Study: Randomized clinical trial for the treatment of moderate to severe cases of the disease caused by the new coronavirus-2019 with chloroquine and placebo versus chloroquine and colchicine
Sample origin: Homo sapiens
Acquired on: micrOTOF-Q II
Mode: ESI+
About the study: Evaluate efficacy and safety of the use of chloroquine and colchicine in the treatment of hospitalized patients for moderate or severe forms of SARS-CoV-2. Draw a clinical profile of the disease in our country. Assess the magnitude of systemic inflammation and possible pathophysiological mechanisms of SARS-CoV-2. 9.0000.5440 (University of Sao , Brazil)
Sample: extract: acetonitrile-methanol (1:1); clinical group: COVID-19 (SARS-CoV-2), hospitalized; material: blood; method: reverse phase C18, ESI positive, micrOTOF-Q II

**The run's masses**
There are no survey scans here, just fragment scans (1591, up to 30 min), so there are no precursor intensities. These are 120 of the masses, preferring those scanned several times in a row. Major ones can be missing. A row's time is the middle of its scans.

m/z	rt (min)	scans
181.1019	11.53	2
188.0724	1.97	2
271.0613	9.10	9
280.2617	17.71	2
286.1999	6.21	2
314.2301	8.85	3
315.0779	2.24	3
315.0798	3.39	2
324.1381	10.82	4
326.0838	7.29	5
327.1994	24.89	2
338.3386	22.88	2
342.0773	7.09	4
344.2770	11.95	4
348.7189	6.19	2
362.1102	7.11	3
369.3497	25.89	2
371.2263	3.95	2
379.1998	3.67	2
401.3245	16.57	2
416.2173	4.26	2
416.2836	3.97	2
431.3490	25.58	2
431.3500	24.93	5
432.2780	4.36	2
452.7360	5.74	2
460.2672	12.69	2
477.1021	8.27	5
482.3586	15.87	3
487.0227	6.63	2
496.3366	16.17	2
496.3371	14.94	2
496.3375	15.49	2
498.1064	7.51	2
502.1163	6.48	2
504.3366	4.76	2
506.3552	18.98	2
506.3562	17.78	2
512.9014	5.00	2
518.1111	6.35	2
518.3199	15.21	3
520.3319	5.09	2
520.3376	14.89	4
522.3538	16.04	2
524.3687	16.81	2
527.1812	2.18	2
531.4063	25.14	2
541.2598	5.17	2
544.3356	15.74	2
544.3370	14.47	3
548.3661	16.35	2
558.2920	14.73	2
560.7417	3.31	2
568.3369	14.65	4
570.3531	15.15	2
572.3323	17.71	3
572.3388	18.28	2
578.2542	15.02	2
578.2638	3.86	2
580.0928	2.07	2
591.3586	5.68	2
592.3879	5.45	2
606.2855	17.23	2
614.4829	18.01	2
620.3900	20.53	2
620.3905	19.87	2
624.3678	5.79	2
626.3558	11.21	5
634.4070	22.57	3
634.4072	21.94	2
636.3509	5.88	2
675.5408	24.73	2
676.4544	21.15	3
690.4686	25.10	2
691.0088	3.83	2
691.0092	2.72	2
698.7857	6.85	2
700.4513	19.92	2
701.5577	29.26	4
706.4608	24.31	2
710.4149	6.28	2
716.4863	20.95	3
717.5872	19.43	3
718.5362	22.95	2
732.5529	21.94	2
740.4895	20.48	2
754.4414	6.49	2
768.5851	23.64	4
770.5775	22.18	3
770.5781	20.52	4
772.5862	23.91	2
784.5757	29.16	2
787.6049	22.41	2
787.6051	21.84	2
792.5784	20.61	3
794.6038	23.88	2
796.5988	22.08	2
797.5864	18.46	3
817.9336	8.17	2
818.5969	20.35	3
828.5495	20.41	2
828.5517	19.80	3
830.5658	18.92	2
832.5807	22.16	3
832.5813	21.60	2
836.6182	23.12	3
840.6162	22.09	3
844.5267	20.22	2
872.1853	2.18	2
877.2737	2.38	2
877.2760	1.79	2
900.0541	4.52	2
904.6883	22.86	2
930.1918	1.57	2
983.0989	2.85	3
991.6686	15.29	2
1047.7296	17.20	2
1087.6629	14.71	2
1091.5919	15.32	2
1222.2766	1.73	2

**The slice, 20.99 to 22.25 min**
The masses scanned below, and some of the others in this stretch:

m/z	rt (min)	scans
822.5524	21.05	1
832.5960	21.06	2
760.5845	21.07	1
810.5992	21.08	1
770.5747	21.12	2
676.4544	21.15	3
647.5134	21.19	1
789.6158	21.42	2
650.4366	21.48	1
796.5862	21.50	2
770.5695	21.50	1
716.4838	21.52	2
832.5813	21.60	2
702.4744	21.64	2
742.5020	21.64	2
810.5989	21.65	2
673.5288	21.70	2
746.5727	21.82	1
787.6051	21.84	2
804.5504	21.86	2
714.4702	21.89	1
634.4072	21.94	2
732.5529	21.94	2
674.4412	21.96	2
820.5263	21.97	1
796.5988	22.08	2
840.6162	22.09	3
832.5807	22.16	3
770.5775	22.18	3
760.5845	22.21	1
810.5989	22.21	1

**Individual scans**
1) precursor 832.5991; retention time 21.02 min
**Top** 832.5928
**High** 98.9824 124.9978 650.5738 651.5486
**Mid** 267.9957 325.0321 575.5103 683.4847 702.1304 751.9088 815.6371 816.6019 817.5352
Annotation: Ion formula probably C47H88KNO6P+. This ion alone may not settle the call.

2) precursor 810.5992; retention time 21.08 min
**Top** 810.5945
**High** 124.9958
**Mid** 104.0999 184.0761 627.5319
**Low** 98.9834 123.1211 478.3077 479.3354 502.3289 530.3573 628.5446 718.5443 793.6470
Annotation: Ion formula C46H85NO8P+; adduct and structure open.

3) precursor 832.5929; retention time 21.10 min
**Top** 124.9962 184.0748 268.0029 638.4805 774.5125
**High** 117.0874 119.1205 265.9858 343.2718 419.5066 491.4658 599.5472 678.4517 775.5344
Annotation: Ion formula probably C47H88KNO6P+. This ion alone may not settle the call.

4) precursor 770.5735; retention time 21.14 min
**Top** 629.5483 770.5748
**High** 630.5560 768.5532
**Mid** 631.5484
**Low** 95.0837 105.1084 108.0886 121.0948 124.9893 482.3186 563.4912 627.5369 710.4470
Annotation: Likely formula C43H80NO8P ([M+H]+, ion C43H81NO8P+). Estimated probability 0.91. Likely class: Glycerophospholipids.
Annotated peaks:
- 770.5748 precursor
- 630.5560 C37H77NO4P+
- 629.5483 C41H73O4+
- 95.0837 C7H11+

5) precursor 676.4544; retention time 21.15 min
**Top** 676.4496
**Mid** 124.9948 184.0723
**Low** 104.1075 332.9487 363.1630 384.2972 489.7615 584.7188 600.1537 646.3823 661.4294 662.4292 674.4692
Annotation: Ion formula probably C35H67NO9P+.

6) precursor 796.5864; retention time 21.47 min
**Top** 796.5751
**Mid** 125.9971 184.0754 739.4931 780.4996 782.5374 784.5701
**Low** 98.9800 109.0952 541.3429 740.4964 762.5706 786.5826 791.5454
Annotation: Ion formula probably C45H83NO8P+. A better scan would help confirm this.

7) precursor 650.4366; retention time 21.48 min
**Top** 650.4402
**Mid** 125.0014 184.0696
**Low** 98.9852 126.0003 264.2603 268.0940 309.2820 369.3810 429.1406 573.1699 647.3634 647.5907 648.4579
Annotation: Ion formula probably C33H65NO9P+.

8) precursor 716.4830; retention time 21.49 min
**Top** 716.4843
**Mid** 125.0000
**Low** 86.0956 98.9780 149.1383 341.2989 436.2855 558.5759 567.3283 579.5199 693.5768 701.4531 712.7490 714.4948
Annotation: Fragments with one fitting formula: 149.1383 C5H17N4O+, 86.0956 C5H12N+. Commonly read as 86.0956 (leucine or isoleucine immonium), though other structures fit.

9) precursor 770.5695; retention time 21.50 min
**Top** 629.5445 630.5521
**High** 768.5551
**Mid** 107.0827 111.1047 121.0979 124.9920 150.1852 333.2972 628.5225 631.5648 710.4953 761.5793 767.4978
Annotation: [M+H]+ of PE 38:3, C43H80NO8P (rule-based lipid annotation). Only the total of carbons and double bonds is known.
Annotated peaks:
- 631.5648 C41H75O4+
- 630.5521 C37H77NO4P+
- 629.5445 C41H73O4+
- 333.2972 C19H41O4+

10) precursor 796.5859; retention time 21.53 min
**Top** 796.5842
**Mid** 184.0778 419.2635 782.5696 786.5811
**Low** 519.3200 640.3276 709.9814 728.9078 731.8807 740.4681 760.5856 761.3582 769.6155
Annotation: Ion formula probably C45H83NO8P+. A better scan would help confirm this.

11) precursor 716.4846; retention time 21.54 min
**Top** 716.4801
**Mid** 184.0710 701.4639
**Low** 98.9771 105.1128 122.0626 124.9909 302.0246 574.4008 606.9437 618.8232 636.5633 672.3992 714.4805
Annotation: Tentatively the lipid PS O-32:3 (C38H70NO9P, [M+H]+).

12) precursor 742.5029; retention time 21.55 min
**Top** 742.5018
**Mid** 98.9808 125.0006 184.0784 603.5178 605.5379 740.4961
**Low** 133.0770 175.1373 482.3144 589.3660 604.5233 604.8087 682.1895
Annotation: Tentatively the lipid PC 32:4;O (C40H72NO9P, [M+H]+).

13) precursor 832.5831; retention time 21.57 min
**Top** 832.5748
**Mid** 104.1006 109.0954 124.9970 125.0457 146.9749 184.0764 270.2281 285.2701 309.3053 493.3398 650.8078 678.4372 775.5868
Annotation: Ion formula C46H84NNaO8P+; adduct and structure open. This ion alone may not settle the call.

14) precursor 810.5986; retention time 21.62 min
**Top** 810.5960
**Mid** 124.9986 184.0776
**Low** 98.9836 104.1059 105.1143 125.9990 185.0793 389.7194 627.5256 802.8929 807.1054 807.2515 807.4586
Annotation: Lipid PC 38:4 (C46H84NO8P, [M+H]+); chains and positions are not fixed. Estimated probability 0.99.
Annotated peaks:
- 810.5960 precursor
- 124.9986 C2H6O4P+
- 104.1059 C5H14NO+
- 98.9836 H4O4P+

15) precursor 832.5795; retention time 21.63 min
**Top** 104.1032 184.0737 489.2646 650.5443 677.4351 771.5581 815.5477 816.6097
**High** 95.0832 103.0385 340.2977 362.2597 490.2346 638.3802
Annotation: Lipid PC 38:4 (C46H84NO8P, [M+Na]+); chains and positions are not fixed. This ion alone may not settle the call. Estimated probability 0.93.
Annotated peaks:
- 815.5477 C46H81NaO8P+
- 489.2646 C24H42O8P+
- 103.0385 C4H7O3+

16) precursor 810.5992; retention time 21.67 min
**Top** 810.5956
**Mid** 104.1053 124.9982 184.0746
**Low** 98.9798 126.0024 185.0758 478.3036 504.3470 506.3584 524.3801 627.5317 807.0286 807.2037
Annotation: Fragments are those of a phosphatidylcholine. Mass fits PC 38:4, C46H84NO8P, as [M+H]+.
Annotated peaks:
- 810.5956 precursor
- 627.5317 C41H71O4+
- 184.0746 C12H10NO+
- 124.9982 C2H6O4P+
- 104.1053 C5H14NO+

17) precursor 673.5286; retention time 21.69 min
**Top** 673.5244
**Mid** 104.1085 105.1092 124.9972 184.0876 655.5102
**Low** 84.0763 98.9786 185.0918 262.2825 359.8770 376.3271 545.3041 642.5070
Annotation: Tentatively the lipid SM 32:2;O2 (C37H73N2O6P, [M+H]+). Estimated probability 0.57.
Annotated peaks:
- 673.5244 precursor
- 655.5102 C37H72N2O5P+
- 124.9972 C4HN2O3+

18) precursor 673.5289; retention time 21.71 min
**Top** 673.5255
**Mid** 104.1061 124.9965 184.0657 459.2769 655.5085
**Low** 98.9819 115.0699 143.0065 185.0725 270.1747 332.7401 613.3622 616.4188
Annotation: Tentatively the lipid SM 32:2;O2 (C37H73N2O6P, [M+H]+). Estimated probability 0.57.
Annotated peaks:
- 673.5255 precursor
- 655.5085 C37H72N2O5P+
- 124.9965 C4HN2O3+
- 104.1061 C5H14NO+

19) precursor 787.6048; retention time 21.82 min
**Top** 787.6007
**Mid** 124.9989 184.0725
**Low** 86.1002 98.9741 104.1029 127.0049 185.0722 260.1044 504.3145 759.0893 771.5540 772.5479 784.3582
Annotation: Ion formula probably C44H85NO8P+. The selected precursor is its M+1 isotope peak. Estimated probability 0.69.

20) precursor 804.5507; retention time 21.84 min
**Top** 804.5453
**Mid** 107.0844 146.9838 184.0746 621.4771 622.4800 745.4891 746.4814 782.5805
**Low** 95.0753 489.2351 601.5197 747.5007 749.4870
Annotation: Likely the lipid PC 38:7 (C46H78NO8P, [M+H]+). Estimated probability 0.74.
Annotated peaks:
- 804.5453 precursor
- 747.5007 C43H72O8P+
- 601.5197 C39H69O4+
- 489.2351 C27H38O6P+
- 146.9838 C4H4O4P+
- 107.0844 C8H11+

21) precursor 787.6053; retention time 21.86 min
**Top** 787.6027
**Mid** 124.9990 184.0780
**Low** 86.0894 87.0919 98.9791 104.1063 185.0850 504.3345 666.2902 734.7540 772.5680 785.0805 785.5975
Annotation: Ion formula probably C44H85NO8P+. The selected precursor is its M+1 isotope peak.

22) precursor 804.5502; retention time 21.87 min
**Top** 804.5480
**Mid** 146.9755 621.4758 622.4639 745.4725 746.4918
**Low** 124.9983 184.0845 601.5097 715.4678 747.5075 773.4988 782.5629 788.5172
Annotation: Ion formula probably C44H80NNaO8P+. Estimated probability 0.59. Likely class: Glycerophospholipids.
Annotated peaks:
- 804.5480 precursor
- 788.5172 C43H76NNaO8P+
- 773.4988 C43H75NaO8P+
- 745.4725 C41H71NaO8P+
- 715.4678 C40H69NaO7P+

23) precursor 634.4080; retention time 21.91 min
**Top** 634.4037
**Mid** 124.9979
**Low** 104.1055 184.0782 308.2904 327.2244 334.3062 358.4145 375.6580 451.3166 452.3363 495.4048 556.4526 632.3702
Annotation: Ion formula probably C32H61NO9P+. A better scan would help confirm this.

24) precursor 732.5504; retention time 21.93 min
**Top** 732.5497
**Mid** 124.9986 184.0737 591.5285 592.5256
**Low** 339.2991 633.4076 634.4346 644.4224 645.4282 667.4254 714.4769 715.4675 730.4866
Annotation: Ion formula C40H79NO8P+; adduct and structure open.

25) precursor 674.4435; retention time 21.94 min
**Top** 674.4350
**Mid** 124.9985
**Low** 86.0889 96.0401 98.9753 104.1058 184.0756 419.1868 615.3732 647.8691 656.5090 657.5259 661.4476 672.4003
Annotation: Precursor loses C3H9N to 615.3732. Fragments with one fitting formula: 104.1058 C5H14NO+. Commonly read as 104.1058 (choline), though other structures fit.

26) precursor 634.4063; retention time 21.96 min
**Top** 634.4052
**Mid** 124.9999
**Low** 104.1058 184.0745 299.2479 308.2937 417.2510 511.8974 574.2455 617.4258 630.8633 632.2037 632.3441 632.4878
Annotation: Ion formula probably C32H61NO9P+. Estimated probability 0.71. Likely class: Glycerophospholipids.
Annotated peaks:
- 634.4052 precursor
- 308.2937 C20H38NO+
- 124.9999 C2H6O4P+
- 104.1058 C5H14NO+

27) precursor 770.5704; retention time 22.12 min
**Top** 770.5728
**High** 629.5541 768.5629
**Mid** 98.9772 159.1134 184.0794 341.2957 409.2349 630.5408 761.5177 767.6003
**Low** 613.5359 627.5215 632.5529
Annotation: PE 38:3, C43H80NO8P, [M+H]+; phosphatidylethanolamine by its class-specific fragments.
Annotated peaks:
- 770.5728 precursor
- 629.5541 C41H73O4+

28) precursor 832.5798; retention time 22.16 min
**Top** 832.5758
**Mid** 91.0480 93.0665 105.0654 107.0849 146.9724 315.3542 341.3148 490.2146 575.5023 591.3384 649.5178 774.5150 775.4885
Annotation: Lipid PC 38:4 (C46H84NO8P, [M+Na]+); chains and positions are not fixed. This ion alone may not settle the call. Estimated probability 0.93.
Annotated peaks:
- 832.5758 precursor
- 591.3384 C31H53NaO7P+
- 107.0849 C8H11+

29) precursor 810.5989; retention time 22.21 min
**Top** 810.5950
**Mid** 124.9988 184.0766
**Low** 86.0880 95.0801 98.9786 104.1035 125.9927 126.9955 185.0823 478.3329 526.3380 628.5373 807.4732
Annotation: Lipid PC 38:4 (C46H84NO8P, [M+H]+); chains and positions are not fixed. Estimated probability 0.96.
Annotated peaks:
- 810.5950 precursor
- 184.0766 C12H10NO+
- 124.9988 C2H6O4P+

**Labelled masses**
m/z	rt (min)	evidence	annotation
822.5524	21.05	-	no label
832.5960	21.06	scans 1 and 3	tentatively C47H88KNO6P+
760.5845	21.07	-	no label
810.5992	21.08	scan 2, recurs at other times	probably C46H85NO8P+ (perhaps background, or a peak's tail)
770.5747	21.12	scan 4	probably C43H80NO8P [M+H]+
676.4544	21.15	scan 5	tentatively C35H67NO9P+
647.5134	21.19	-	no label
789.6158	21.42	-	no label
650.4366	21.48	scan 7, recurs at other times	tentatively C33H65NO9P+ (perhaps background, or a peak's tail)
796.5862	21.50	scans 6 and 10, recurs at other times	tentatively C45H83NO8P+ (perhaps background, or a peak's tail)
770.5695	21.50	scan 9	PE 38:3, C43H80NO8P [M+H]+
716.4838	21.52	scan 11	tentatively PS O-32:3, C38H70NO9P [M+H]+
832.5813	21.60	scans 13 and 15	likely PC 38:4, C46H84NO8P [M+Na]+
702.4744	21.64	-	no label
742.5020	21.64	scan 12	tentatively PC 32:4;O, C40H72NO9P [M+H]+
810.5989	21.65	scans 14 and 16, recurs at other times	PC 38:4, C46H84NO8P [M+H]+ (perhaps background, or a peak's tail)
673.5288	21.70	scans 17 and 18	tentatively SM 32:2;O2, C37H73N2O6P [M+H]+
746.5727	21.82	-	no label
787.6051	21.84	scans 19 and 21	perhaps an isotope peak of C44H85NO8P+
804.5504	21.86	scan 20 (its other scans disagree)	likely PC 38:7, C46H78NO8P [M+H]+
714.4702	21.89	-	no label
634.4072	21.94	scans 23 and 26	tentatively C32H61NO9P+
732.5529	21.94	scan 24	probably C40H79NO8P+
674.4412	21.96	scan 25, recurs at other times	no label (perhaps background, or a peak's tail)
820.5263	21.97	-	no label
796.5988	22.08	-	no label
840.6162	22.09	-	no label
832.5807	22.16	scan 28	likely PC 38:4, C46H84NO8P [M+Na]+
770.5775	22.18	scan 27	PE 38:3, C43H80NO8P [M+H]+
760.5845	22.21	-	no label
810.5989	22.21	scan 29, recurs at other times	PC 38:4, C46H84NO8P [M+H]+ (perhaps background, or a peak's tail)